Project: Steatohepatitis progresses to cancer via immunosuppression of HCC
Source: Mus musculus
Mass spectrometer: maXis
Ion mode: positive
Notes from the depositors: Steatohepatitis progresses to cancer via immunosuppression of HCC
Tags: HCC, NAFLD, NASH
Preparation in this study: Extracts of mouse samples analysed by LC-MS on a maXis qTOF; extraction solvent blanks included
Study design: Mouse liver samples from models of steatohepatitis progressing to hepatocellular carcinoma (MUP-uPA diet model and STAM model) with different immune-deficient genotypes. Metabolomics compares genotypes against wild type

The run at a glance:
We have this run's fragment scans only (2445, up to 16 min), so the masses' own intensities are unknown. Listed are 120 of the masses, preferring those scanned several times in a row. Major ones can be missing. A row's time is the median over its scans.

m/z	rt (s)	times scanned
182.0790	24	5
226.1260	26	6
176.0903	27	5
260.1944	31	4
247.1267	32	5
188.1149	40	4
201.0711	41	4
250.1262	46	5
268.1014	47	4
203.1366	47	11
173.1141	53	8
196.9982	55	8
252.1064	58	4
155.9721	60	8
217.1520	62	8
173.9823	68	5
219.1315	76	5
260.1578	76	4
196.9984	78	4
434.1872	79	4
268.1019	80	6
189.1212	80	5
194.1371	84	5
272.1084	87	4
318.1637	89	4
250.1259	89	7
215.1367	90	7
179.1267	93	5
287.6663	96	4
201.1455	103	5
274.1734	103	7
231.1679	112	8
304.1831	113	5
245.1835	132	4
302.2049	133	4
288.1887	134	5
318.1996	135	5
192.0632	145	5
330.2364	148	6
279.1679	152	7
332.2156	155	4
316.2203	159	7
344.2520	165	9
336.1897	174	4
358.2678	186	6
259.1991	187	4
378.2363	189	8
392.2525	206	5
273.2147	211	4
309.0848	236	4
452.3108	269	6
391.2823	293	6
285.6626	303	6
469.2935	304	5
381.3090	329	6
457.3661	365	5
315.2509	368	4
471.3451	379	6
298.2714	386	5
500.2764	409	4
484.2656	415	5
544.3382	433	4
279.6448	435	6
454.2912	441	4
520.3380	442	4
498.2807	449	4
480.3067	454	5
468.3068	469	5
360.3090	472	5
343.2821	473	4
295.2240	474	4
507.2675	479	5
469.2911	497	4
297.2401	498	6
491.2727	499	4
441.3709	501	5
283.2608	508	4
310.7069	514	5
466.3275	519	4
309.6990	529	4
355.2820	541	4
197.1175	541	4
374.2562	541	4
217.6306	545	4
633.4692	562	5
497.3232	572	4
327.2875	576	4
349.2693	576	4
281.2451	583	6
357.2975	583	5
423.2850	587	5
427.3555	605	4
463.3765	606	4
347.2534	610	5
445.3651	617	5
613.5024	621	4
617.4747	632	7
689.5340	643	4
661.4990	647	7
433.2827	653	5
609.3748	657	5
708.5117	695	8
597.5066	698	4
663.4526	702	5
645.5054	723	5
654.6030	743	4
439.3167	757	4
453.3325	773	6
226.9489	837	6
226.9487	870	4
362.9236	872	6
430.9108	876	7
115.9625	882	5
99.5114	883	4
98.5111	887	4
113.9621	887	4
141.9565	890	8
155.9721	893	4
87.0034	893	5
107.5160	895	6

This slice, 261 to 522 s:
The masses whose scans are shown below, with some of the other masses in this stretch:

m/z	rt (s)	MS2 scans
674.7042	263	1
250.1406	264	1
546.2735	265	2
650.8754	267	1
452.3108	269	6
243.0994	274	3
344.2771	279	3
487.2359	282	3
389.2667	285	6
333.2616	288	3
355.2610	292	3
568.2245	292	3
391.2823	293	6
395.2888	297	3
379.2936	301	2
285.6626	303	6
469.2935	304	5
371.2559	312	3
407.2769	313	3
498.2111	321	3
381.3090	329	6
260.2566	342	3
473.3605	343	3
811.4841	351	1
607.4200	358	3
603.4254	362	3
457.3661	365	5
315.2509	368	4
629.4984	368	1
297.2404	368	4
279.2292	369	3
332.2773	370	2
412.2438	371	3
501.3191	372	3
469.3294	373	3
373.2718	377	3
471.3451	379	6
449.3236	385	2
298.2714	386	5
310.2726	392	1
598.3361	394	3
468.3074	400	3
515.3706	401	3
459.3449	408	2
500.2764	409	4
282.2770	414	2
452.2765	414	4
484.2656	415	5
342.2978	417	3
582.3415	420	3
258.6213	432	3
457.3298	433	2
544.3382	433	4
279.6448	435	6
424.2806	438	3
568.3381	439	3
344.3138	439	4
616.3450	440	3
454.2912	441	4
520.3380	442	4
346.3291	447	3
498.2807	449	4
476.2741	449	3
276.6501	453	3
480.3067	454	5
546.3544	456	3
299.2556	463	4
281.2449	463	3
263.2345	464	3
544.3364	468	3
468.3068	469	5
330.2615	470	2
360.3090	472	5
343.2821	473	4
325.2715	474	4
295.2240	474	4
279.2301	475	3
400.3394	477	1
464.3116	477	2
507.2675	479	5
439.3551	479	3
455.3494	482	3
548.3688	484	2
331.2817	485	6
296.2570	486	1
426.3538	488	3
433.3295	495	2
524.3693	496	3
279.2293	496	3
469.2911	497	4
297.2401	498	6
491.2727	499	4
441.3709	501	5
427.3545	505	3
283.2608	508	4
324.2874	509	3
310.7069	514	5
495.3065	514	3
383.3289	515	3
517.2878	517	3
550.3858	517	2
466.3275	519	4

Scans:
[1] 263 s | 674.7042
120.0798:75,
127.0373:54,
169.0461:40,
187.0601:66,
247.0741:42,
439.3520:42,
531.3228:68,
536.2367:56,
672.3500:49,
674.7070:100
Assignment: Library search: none. Formula: undetermined. By mass alone: 120.0798 C8H10N+.

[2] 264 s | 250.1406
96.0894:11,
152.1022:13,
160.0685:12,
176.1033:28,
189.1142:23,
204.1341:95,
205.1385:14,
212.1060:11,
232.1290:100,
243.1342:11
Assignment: Ion formula probably C12H21NNaO3+. Confidence 0.59.
Assigned peaks: 152.1022: C7H15NNaO+ (C5H6O2 lost); 176.1033: C9H15NNaO+ (C3H6O2 lost); 204.1341: C11H19NNaO+ (CH2O2 lost); 232.1290: C12H19NNaO2+ (H2O lost)

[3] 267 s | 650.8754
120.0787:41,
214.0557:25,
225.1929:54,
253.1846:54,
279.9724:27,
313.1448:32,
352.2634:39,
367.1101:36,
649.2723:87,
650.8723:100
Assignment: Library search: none. Formula: undetermined.

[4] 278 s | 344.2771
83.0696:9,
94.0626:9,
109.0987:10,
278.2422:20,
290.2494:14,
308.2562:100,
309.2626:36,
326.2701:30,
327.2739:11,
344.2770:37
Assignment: Composition C19H38NO4+; not identified further. Confidence 0.93.
Assigned peaks: 308.2562: C19H34NO2+ (2 H2O lost); 344.2770: precursor

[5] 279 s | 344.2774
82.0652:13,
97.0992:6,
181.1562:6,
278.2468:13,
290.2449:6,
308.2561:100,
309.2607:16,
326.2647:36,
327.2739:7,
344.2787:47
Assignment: Composition C19H38NO4+; not identified further. Confidence 1.00.
Assigned peaks: 82.0652: C5H8N+; 97.0992: C7H13+; 181.1562: C12H21O+; 278.2468: C18H32NO+; 290.2449: C19H32NO+ (3 H2O lost); 308.2561: C19H34NO2+ (2 H2O lost); 326.2647: C19H36NO3+ (H2O lost); 344.2787: precursor

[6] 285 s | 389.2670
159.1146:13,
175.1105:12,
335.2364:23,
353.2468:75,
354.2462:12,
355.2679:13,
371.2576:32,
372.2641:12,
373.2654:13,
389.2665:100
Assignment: Composition C24H37O4+; not identified further. Confidence 1.00.
Chance of each structure: 3,12-Diketocholanic acid, CC(CCC(=O)O)C1CCC2C3CCC4CC(=O)CCC4(C)C3CC(=O)C12C as [M+H]+, p=0.07; 7-Ketodeoxycholic acid, CC(CCC(=O)O)C1CCC2C3C(=O)CC4CC(O)CCC4(C)C3CC(O)C12C as [M+H-H2O]+, p=0.04; 3beta,7alpha,12alpha-Trihydroxychol-5-en-24-oic Acid, CC(CCC(=O)O)C1CCC2C3C(O)C=C4CC(O)CCC4(C)C3CC(O)C12C as [M+H-H2O]+, p=0.03; 3,7-Diketocholanic acid, CC(CCC(=O)O)C1CCC2C3C(=O)CC4CC(=O)CCC4(C)C3CCC12C as [M+H]+, p=0.03; none of these, p=0.83
Assigned peaks: 159.1146: C12H15+; 175.1105: C12H15O+; 335.2364: C24H31O+ (3 H2O lost); 353.2468: C24H33O2+ (2 H2O lost); 371.2576: C24H35O3+ (H2O lost); 389.2665: precursor

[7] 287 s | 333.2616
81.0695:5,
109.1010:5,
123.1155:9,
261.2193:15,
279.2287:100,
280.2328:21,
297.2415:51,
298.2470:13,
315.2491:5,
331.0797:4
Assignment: Likely formula C18H36O5 ([M+H]+, ion C18H37O5+). Confidence 0.97.
Assigned peaks: 81.0695: C6H9+; 109.1010: C8H13+; 123.1155: C9H15+; 261.2193: C18H29O+; 279.2287: C18H31O2+ (3 H2O lost); 297.2415: C18H33O3+ (2 H2O lost); 315.2491: C18H35O4+ (H2O lost)

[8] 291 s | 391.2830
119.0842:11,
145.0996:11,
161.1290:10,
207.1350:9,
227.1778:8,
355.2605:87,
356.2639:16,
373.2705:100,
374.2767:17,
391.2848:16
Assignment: Composition C24H39O4+; not identified further. Confidence 1.00.
Assigned peaks: 119.0842: C9H11+; 145.0996: C11H13+; 207.1350: C13H19O2+; 227.1778: C17H23+; 355.2605: C24H35O2+ (2 H2O lost); 373.2705: C24H37O3+ (H2O lost); 391.2848: precursor

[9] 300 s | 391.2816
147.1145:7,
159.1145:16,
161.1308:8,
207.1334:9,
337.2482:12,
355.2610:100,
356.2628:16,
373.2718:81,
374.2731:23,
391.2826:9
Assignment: [M+H-H2O]+ of C24H40O5. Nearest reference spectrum cholic acid, CC(CCC(=O)O)C1CCC2C3C(O)CC4CC(O)CCC4(C)C3CC(O)C12C; the fit is partial, so an isomer is as likely.
Assigned peaks: 147.1145: C11H15+; 159.1145: C12H15+; 161.1308: C12H17+; 337.2482: C24H33O+ (3 H2O lost); 355.2610: C24H35O2+ (2 H2O lost); 373.2718: C24H37O3+ (H2O lost); 391.2826: precursor

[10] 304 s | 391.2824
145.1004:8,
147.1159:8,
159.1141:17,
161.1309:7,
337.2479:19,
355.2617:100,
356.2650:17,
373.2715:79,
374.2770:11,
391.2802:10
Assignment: Level 3: C24H40O5 | [M+H-H2O]+ | cholic acid or isomer | C(CC(C)C1CCC2C3C(O)CC4CC(O)CCC4(C)C3CC(O)C12C)C(=O)O.
Assigned peaks: 145.1004: C11H13+; 147.1159: C11H15+; 159.1141: C12H15+; 161.1309: C12H17+; 337.2479: C24H33O+ (3 H2O lost); 355.2617: C24H35O2+ (2 H2O lost); 373.2715: C24H37O3+ (H2O lost); 391.2802: precursor

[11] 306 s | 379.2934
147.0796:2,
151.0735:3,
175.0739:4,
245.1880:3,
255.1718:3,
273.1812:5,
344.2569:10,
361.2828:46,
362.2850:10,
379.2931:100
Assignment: Likely formula C22H38N2O3 ([M+H]+, ion C22H39N2O3+). Confidence 0.80.
Assigned peaks: 147.0796: C10H11O+; 151.0735: C9H11O2+; 175.0739: C11H11O2+; 245.1880: C17H25O+; 344.2569: C22H34NO2+ (H2O + NH3 lost); 361.2828: C22H37N2O2+ (H2O lost); 379.2931: precursor

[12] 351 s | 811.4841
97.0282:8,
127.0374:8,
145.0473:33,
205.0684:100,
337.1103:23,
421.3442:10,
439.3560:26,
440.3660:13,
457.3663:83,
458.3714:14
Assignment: Likely formula C43H70O14 ([M+H]+, ion C43H71O14+). Confidence 0.91.
Assigned peaks: 97.0282: C5H5O2+; 127.0374: C6H7O3+; 145.0473: C6H9O4+; 205.0684: C8H13O6+; 337.1103: C13H21O10+; 421.3442: C30H45O+; 439.3560: C30H47O2+; 457.3663: C30H49O3+

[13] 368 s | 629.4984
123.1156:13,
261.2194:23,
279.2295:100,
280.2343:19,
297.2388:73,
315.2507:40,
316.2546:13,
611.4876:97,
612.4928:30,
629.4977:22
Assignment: Composition C36H69O8+; not identified further. Confidence 0.93.
Assigned peaks: 123.1156: C9H15+; 261.2194: C18H29O+; 279.2295: C18H31O2+; 297.2388: C18H33O3+; 315.2507: C18H35O4+; 629.4977: precursor

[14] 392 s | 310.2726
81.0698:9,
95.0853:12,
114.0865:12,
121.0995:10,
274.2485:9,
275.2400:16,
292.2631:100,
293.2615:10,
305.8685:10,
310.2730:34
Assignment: Composition C19H36NO2+; not identified further. Confidence 0.98.
Assigned peaks: 81.0698: C6H9+; 95.0853: C7H11+; 121.0995: C9H13+; 274.2485: C19H32N+ (2 H2O lost); 292.2631: C19H34NO+ (H2O lost); 310.2730: precursor

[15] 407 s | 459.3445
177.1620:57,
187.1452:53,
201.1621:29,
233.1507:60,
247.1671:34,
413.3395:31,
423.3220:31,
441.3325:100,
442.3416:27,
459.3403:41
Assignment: Composition C29H47O4+; not identified further. Confidence 1.00.
Assigned peaks: 177.1620: C13H21+; 187.1452: C14H19+; 201.1621: C15H21+; 233.1507: C15H21O2+; 247.1671: C16H23O2+; 413.3395: C28H45O2+ (CH2O2 lost); 423.3220: C29H43O2+ (2 H2O lost); 441.3325: C29H45O3+ (H2O lost); 459.3403: precursor

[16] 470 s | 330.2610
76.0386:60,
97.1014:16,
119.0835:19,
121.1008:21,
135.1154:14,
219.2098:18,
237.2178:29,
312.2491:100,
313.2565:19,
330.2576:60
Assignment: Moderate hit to 3-hydroxyhexadecanoyl glycine, CCCCCCCCCCCCCC(O)CC(=O)NCC(=O)O; C18H35NO4 as [M+H]+. The formula is firmer than the structure. The spectrum does not place double bonds or branches.
Assigned peaks: 76.0386: C2H6NO2+; 97.1014: C7H13+; 121.1008: C9H13+; 135.1154: C10H15+; 219.2098: C16H27+; 237.2178: C16H29O+ (C2H7NO3 lost); 312.2491: C18H34NO3+ (H2O lost); 330.2576: precursor

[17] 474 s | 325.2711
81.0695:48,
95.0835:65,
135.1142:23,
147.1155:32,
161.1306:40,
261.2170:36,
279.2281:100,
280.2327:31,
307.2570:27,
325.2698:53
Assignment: Composition C20H37O3+; not identified further. Confidence 0.99.
Assigned peaks: 81.0695: C6H9+; 95.0835: C7H11+; 147.1155: C11H15+; 161.1306: C12H17+; 261.2170: C18H29O+; 279.2281: C18H31O2+ (C2H6O lost); 325.2698: precursor

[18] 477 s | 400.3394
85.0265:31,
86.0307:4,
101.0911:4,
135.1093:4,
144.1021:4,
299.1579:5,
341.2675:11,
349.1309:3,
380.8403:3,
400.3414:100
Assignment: Fragments are those of a acylcarnitine. Mass fits CAR 16:0, C23H45NO4, as [M+H]+.
Assigned peaks: 85.0265: C4H5O2+; 341.2675: C20H37O4+ (C3H9N lost); 400.3414: precursor

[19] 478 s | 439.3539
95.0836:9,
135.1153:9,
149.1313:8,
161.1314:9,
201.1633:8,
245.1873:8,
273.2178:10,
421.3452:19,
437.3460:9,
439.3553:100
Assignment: Composition C30H47O2+; not identified further. Confidence 0.99.
Assigned peaks: 95.0836: C7H11+; 135.1153: C10H15+; 149.1313: C11H17+; 161.1314: C12H17+; 201.1633: C15H21+; 245.1873: C17H25O+; 273.2178: C19H29O+; 421.3452: C30H45O+ (H2O lost); 439.3553: precursor

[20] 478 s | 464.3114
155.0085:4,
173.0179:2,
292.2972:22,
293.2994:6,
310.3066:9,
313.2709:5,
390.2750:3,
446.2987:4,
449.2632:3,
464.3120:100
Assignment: Likely formula C23H46NO6P ([M+H]+, ion C23H47NO6P+). Confidence 0.96.
Chance of each structure for C23H46NO6P [M+H]+: CCCCCC=CCC=CCCCCCCCCNCCOP(=O)(O)OCC(O)CO (in silico), p=0.14; none of these, p=0.86
Assigned peaks: 155.0085: C3H8O5P+; 173.0179: C3H10O6P+; 292.2972: C20H38N+; 310.3066: C20H40NO+; 313.2709: C19H37O3+; 390.2750: C20H41NO4P+ (C3H6O2 lost); 446.2987: C23H45NO5P+ (H2O lost); 464.3120: precursor

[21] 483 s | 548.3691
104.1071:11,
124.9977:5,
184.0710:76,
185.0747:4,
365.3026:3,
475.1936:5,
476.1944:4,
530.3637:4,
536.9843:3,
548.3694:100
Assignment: lysophosphatidylcholine; LPC 20:2; C28H54NO7P; [M+H]+. Double-bond position and branching are not determined.
Assigned peaks: 104.1071: C5H14NO+; 124.9977: C2H6O4P+; 184.0710: C5H15NO4P+; 365.3026: C23H41O3+; 548.3694: precursor

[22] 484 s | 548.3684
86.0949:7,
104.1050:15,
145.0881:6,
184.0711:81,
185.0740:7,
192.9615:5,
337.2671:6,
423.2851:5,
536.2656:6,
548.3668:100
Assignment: Level 3: LPC 20:2 | C28H54NO7P | [M+H]+.
Assigned peaks: 86.0949: C5H12N+; 104.1050: C5H14NO+; 184.0711: C5H15NO4P+; 423.2851: C21H44O6P+; 548.3668: precursor

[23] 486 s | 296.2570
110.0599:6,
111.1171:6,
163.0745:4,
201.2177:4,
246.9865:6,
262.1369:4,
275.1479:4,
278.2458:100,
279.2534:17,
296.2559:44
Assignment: Composition C18H34NO2+; not identified further. Confidence 0.93.
Assigned peaks: 110.0599: C6H8NO+; 111.1171: C8H15+; 278.2458: C18H32NO+ (H2O lost); 296.2559: precursor

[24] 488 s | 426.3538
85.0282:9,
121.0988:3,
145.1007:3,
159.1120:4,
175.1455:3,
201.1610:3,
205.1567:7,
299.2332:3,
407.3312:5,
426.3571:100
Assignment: acylcarnitine; CAR 18:1; C25H47NO4; [M+H]+. The chain is known only by its carbons and double bonds.
Assigned peaks: 85.0282: C4H5O2+; 121.0988: C9H13+; 145.1007: C11H13+; 175.1455: C13H19+; 201.1610: C15H21+; 205.1567: C14H21O+; 426.3571: precursor

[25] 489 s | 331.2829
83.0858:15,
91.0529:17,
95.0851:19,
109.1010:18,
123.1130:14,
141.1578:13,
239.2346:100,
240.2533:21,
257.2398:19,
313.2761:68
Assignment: Composition C19H39O4+; not identified further. Confidence 0.99.
Assigned peaks: 83.0858: C6H11+; 91.0529: C7H7+; 95.0851: C7H11+; 109.1010: C8H13+; 239.2346: C16H31O+ (C3H8O3 lost)

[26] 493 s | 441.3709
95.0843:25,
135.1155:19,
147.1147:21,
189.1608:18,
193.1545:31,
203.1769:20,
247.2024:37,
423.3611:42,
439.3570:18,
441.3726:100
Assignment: Composition C30H49O2+; not identified further. Confidence 1.00. Likely class: Prenol lipids.
Assigned peaks: 95.0843: C7H11+; 135.1155: C10H15+; 147.1147: C11H15+; 189.1608: C14H21+; 203.1769: C15H23+; 247.2024: C17H27O+; 423.3611: C30H47O+ (H2O lost); 441.3726: precursor

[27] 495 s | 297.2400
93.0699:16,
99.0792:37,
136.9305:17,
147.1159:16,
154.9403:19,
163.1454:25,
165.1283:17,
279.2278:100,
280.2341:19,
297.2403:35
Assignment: Composition C18H33O3+; not identified further. Confidence 0.98.
Assigned peaks: 93.0699: C7H9+; 99.0792: C6H11O+; 147.1159: C11H15+; 163.1454: C12H19+; 279.2278: C18H31O2+ (H2O lost); 297.2403: precursor

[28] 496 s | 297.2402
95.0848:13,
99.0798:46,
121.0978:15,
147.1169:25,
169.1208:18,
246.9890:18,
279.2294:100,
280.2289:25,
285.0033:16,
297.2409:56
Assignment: Composition C18H33O3+; not identified further. Confidence 1.00.
Assigned peaks: 95.0848: C7H11+; 99.0798: C6H11O+; 169.1208: C10H17O2+; 279.2294: C18H31O2+ (H2O lost); 297.2409: precursor

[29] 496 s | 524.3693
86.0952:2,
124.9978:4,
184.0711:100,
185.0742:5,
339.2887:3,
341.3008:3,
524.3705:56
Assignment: Composition C26H55NO7P+; not identified further. Confidence 1.00.
Assigned peaks: 124.9978: C2H6O4P+; 184.0711: C5H15NO4P+; 524.3705: precursor

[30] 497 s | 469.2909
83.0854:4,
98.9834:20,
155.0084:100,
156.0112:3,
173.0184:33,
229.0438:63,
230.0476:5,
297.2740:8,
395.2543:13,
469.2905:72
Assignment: [M+H]+ of LPG O-16:1, C22H45O8P. Confidence 0.94.
Assigned peaks: 98.9834: H4O4P+; 155.0084: C3H8O5P+; 173.0184: C3H10O6P+; 229.0438: C6H14O7P+; 297.2740: C19H37O2+; 395.2543: C19H40O6P+ (C3H6O2 lost); 469.2905: precursor

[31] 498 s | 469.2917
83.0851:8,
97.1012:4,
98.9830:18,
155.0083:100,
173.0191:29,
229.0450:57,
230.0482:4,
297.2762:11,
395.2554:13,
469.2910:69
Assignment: [M+H]+ of LPG O-16:1, C22H45O8P. Confidence 0.94.
Assigned peaks: 83.0851: C6H11+; 98.9830: H4O4P+; 155.0083: C3H8O5P+; 173.0191: C3H10O6P+; 229.0450: C6H14O7P+; 297.2762: C19H37O2+; 469.2910: precursor

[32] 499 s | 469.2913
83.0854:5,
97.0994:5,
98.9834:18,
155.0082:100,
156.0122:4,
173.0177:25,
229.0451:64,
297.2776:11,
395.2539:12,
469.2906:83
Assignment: [M+H]+ of LPG O-16:1, C22H45O8P. Confidence 0.94.
Assigned peaks: 83.0854: C6H11+; 97.0994: C7H13+; 98.9834: H4O4P+; 155.0082: C3H8O5P+; 229.0451: C6H14O7P+; 297.2776: C19H37O2+; 395.2539: C19H40O6P+ (C3H6O2 lost); 469.2906: precursor

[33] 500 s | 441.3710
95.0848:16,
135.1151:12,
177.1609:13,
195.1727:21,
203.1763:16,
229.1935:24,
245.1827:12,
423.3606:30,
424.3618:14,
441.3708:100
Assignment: Composition C30H49O2+; not identified further. Confidence 1.00.
Assigned peaks: 95.0848: C7H11+; 135.1151: C10H15+; 177.1609: C13H21+; 195.1727: C13H23O+; 203.1763: C15H23+; 229.1935: C17H25+; 423.3606: C30H47O+ (H2O lost); 441.3708: precursor

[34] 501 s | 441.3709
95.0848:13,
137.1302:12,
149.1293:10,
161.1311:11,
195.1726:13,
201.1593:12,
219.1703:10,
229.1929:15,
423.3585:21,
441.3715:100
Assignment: Composition C30H49O2+; not identified further. Confidence 1.00. Likely class: Prenol lipids.
Assigned peaks: 95.0848: C7H11+; 137.1302: C10H17+; 161.1311: C12H17+; 195.1726: C13H23O+; 229.1929: C17H25+; 423.3585: C30H47O+ (H2O lost); 441.3715: precursor

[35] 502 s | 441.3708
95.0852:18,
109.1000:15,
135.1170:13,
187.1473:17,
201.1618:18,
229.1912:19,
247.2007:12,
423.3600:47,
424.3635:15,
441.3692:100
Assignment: Composition C30H49O2+; not identified further. Confidence 1.00.
Chance of each structure for C30H48O2 [M+H]+: Soyaspongenol C, CC1(C)C=CC2(C)CCC3(C)C(=CCC4C5(C)CCC(O)C(C)(CO)C5CCC43C)C2C1, p=0.16; Karounidiol, CC1(CO)CCC2(C)CCC3(C)C4=CCC5C(C)(CCC(O)C5(C)C)C4=CCC3(C)C2C1, p=0.10; allobetulone, CC1(C)CCC23CCC4(C)C(CCC5C6(C)CCC(=O)C(C)(C)C6CCC54C)C2C1OC3, p=0.07; Canophyllal, CC1C(=O)CCC2C1(C)CCC1C2(C)CCC2(C)C3CC(C)(C)CCC3(C=O)CCC12C, p=0.06; CC1CCC2(CO)CCC3(C)C(=CC=C4C5(C)CCC(O)C(C)(C)C5CCC43C)C2C1C, p=0.06; none of these, p=0.55
Assigned peaks: 95.0852: C7H11+; 109.1000: C8H13+; 187.1473: C14H19+; 201.1618: C15H21+; 229.1912: C17H25+; 423.3600: C30H47O+ (H2O lost); 441.3692: precursor

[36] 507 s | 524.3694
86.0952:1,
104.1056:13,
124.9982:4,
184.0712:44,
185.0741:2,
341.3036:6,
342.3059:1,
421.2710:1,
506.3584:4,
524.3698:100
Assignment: lysophosphatidylcholine; LPC 18:0; C26H54NO7P; [M+H]+. The spectrum gives chain length, not branching or attachment site.
Assigned peaks: 104.1056: C5H14NO+; 124.9982: C2H6O4P+; 184.0712: C5H15NO4P+; 341.3036: C21H41O3+; 506.3584: C26H53NO6P+ (H2O lost); 524.3698: precursor

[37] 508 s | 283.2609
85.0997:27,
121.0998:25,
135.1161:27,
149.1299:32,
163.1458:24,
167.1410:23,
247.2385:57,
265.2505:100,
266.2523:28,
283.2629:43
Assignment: Composition C18H35O2+; not identified further. Confidence 1.00.
Assigned peaks: 85.0997: C6H13+; 121.0998: C9H13+; 135.1161: C10H15+; 149.1299: C11H17+; 167.1410: C11H19O+; 247.2385: C18H31+ (2 H2O lost); 265.2505: C18H33O+ (H2O lost); 283.2629: precursor

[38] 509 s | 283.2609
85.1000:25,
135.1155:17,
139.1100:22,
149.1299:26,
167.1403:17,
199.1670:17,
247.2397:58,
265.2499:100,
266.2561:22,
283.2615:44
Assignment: Composition C18H35O2+; not identified further. May be an in-source fragment. Confidence 1.00.
Assigned peaks: 85.1000: C6H13+; 135.1155: C10H15+; 139.1100: C9H15O+; 149.1299: C11H17+; 167.1403: C11H19O+; 199.1670: C12H23O2+ (C6H12 lost); 247.2397: C18H31+ (2 H2O lost); 265.2499: C18H33O+ (H2O lost); 283.2615: precursor

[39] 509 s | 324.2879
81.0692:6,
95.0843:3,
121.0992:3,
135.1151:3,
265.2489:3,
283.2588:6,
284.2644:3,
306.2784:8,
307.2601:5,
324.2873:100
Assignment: Composition C20H38NO2+; not identified further. Confidence 1.00.
Assigned peaks: 81.0692: C6H9+; 95.0843: C7H11+; 121.0992: C9H13+; 135.1151: C10H15+; 265.2489: C18H33O+ (C2H5NO lost); 283.2588: C18H35O2+ (C2H3N lost); 306.2784: C20H36NO+ (H2O lost); 307.2601: C20H35O2+ (NH3 lost); 324.2873: precursor

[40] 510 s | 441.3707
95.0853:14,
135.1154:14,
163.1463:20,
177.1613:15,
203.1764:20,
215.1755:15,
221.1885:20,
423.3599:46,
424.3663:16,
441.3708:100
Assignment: C30H48O2, [M+H]+: Soyaspongenol C or an isomer (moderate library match). CC1(C)C=CC2(C)CCC3(C)C(=CCC4C5(C)CCC(O)C(C)(CO)C5CCC43C)C2C1.
Assigned peaks: 95.0853: C7H11+; 135.1154: C10H15+; 163.1463: C12H19+; 177.1613: C13H21+; 203.1764: C15H23+; 221.1885: C15H25O+; 423.3599: C30H47O+ (H2O lost); 441.3708: precursor

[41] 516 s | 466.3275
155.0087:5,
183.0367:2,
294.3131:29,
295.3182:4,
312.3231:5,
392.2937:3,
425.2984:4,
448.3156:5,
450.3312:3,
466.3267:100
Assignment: Likely formula C23H48NO6P ([M+H]+, ion C23H49NO6P+). Confidence 0.95.
Chance of each structure for C23H48NO6P [M+H]+: CCCCCCCCC=CCCCCCCCCNCCOP(=O)(O)OCC(O)CO (in silico), p=0.09; none of these, p=0.91
Assigned peaks: 155.0087: C3H8O5P+; 294.3131: C20H40N+; 312.3231: C20H42NO+; 425.2984: C21H46O6P+ (C2H3N lost); 448.3156: C23H47NO5P+ (H2O lost); 466.3267: precursor

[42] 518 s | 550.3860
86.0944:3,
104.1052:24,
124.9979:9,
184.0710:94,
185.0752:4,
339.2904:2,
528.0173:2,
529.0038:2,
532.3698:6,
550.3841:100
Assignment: Fragments are those of a lysophosphatidylcholine. Mass fits LPC 20:1, C28H56NO7P, as [M+H]+.
Assigned peaks: 104.1052: C5H14NO+; 124.9979: C2H6O4P+; 184.0710: C5H15NO4P+; 532.3698: C28H55NO6P+ (H2O lost); 550.3841: precursor

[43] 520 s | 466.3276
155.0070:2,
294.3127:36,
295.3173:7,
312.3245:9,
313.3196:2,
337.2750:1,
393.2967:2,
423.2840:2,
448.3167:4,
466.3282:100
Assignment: Likely formula C23H48NO6P ([M+H]+, ion C23H49NO6P+). Confidence 0.95.
Chance of each structure for C23H48NO6P [M+H]+: CCCCCCCCC=CCCCCCCCCNCCOP(=O)(O)OCC(O)CO (in silico), p=0.09; none of these, p=0.91
Assigned peaks: 294.3127: C20H40N+; 312.3245: C20H42NO+; 423.2840: C21H44O6P+ (C2H5N lost); 448.3167: C23H47NO5P+ (H2O lost); 466.3282: precursor

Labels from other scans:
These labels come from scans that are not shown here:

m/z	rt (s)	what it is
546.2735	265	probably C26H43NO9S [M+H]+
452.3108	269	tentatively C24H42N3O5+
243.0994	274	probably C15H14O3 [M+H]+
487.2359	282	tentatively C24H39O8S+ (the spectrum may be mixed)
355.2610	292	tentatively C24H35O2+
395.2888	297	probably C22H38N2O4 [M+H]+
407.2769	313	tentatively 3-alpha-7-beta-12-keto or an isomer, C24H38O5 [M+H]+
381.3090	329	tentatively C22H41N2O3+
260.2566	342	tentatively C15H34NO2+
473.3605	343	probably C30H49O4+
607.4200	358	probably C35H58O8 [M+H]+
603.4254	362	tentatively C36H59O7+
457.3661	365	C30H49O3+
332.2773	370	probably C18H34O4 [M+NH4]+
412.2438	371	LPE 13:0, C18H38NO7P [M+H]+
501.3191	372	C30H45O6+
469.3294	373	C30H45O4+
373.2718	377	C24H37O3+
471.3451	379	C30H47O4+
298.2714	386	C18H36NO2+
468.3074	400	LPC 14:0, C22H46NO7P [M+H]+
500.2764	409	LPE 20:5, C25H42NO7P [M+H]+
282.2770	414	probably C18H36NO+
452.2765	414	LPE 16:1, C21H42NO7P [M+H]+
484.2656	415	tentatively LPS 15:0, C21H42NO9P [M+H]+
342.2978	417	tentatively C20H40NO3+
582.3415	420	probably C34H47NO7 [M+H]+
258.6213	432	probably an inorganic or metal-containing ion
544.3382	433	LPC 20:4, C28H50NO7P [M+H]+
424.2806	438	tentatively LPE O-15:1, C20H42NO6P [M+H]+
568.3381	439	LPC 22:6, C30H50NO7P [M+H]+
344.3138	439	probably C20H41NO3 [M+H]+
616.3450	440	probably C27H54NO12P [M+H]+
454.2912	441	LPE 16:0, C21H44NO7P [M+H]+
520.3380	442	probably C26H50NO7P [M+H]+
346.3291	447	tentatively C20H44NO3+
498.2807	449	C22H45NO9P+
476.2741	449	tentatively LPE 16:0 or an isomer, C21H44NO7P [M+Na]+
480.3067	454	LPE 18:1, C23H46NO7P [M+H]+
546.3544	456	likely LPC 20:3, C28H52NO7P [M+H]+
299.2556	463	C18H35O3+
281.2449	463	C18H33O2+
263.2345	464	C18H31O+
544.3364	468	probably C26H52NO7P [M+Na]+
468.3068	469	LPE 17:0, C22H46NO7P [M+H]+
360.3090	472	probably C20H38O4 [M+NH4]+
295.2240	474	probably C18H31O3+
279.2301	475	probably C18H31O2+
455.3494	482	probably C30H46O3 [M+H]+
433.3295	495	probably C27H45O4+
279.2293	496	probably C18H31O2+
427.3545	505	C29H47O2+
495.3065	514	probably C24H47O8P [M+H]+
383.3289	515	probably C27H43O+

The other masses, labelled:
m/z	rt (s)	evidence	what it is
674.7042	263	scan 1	no label
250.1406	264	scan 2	tentatively C12H21NNaO3+
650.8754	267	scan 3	no label
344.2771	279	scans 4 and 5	C19H38NO4+
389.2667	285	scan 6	C24H37O4+
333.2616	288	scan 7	probably C18H36O5 [M+H]+
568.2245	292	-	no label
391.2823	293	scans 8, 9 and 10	tentatively cholic acid or an isomer, C24H40O5 [M+H-H2O]+
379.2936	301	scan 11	probably C22H38N2O3 [M+H]+
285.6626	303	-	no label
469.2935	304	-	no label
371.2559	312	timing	probably [M+H-2H2O]+ of the molecule that gives 407.2769 (tentatively 3-alpha-7-beta-12-keto or an isomer)
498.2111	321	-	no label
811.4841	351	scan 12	probably C43H70O14 [M+H]+
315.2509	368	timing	probably [M+H]+ of the molecule that gives 332.2773 (C18H34O4)
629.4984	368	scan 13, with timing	probably [2M+H]+ of the molecule that gives 332.2773 (C18H34O4)
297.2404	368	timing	probably [M+H-H2O]+ of the molecule that gives 332.2773 (C18H34O4)
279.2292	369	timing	probably [M+H-2H2O]+ of the molecule that gives 332.2773 (C18H34O4)
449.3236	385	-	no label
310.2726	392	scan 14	C19H36NO2+
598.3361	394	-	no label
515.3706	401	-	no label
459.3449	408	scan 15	C29H47O4+
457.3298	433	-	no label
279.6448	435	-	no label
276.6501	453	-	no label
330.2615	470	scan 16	tentatively 3-hydroxyhexadecanoyl glycine or an isomer, C18H35NO4 [M+H]+
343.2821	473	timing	probably [M+H]+ of the molecule that gives 360.3090 (C20H38O4)
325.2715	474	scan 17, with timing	probably [M+H-H2O]+ of the molecule that gives 360.3090 (C20H38O4)
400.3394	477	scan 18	CAR 16:0, C23H45NO4 [M+H]+
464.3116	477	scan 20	probably C23H46NO6P [M+H]+
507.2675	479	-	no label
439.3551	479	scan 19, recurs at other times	C30H47O2+ (perhaps background, or a peak's tail)
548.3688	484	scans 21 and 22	LPC 20:2, C28H54NO7P [M+H]+
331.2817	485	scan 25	C19H39O4+
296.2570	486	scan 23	C18H34NO2+
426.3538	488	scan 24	CAR 18:1, C25H47NO4 [M+H]+
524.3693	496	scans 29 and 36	LPC 18:0, C26H54NO7P [M+H]+
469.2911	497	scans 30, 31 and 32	LPG O-16:1, C22H45O8P [M+H]+
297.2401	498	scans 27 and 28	C18H33O3+
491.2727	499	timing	probably [M+Na]+ of the molecule that gives 469.2911 (LPG O-16:1)
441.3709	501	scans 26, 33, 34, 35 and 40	tentatively Soyaspongenol C or an isomer, C30H48O2 [M+H]+
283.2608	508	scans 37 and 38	C18H35O2+
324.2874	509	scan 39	C20H38NO2+
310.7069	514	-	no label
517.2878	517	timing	probably [M+Na]+ of the molecule that gives 495.3065 (C24H47O8P)
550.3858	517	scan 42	LPC 20:1, C28H56NO7P [M+H]+
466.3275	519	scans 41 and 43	probably C23H48NO6P [M+H]+

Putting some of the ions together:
- At 313 s, 2 masses probably come from one molecule, tentatively 3-alpha-7-beta-12-keto or an isomer (C24H38O5): 407.2769 [M+H]+ and 371.2559 [M+H-2H2O]+.
- At 370 s, 5 masses probably come from one molecule, C18H34O4: 332.2773 [M+NH4]+, 315.2509 [M+H]+, 297.2404 [M+H-H2O]+, 279.2292 [M+H-2H2O]+ and 629.4984 [2M+H]+.
- At 472 s, 3 masses probably come from one molecule, C20H38O4: 360.3090 [M+NH4]+, 343.2821 [M+H]+ and 325.2715 [M+H-H2O]+.
- At 497 s, 2 masses probably come from one molecule, LPG O-16:1 (C22H45O8P): 469.2911 [M+H]+ and 491.2727 [M+Na]+.
- At 514 s, 2 masses probably come from one molecule, C24H47O8P: 495.3065 [M+H]+ and 517.2878 [M+Na]+.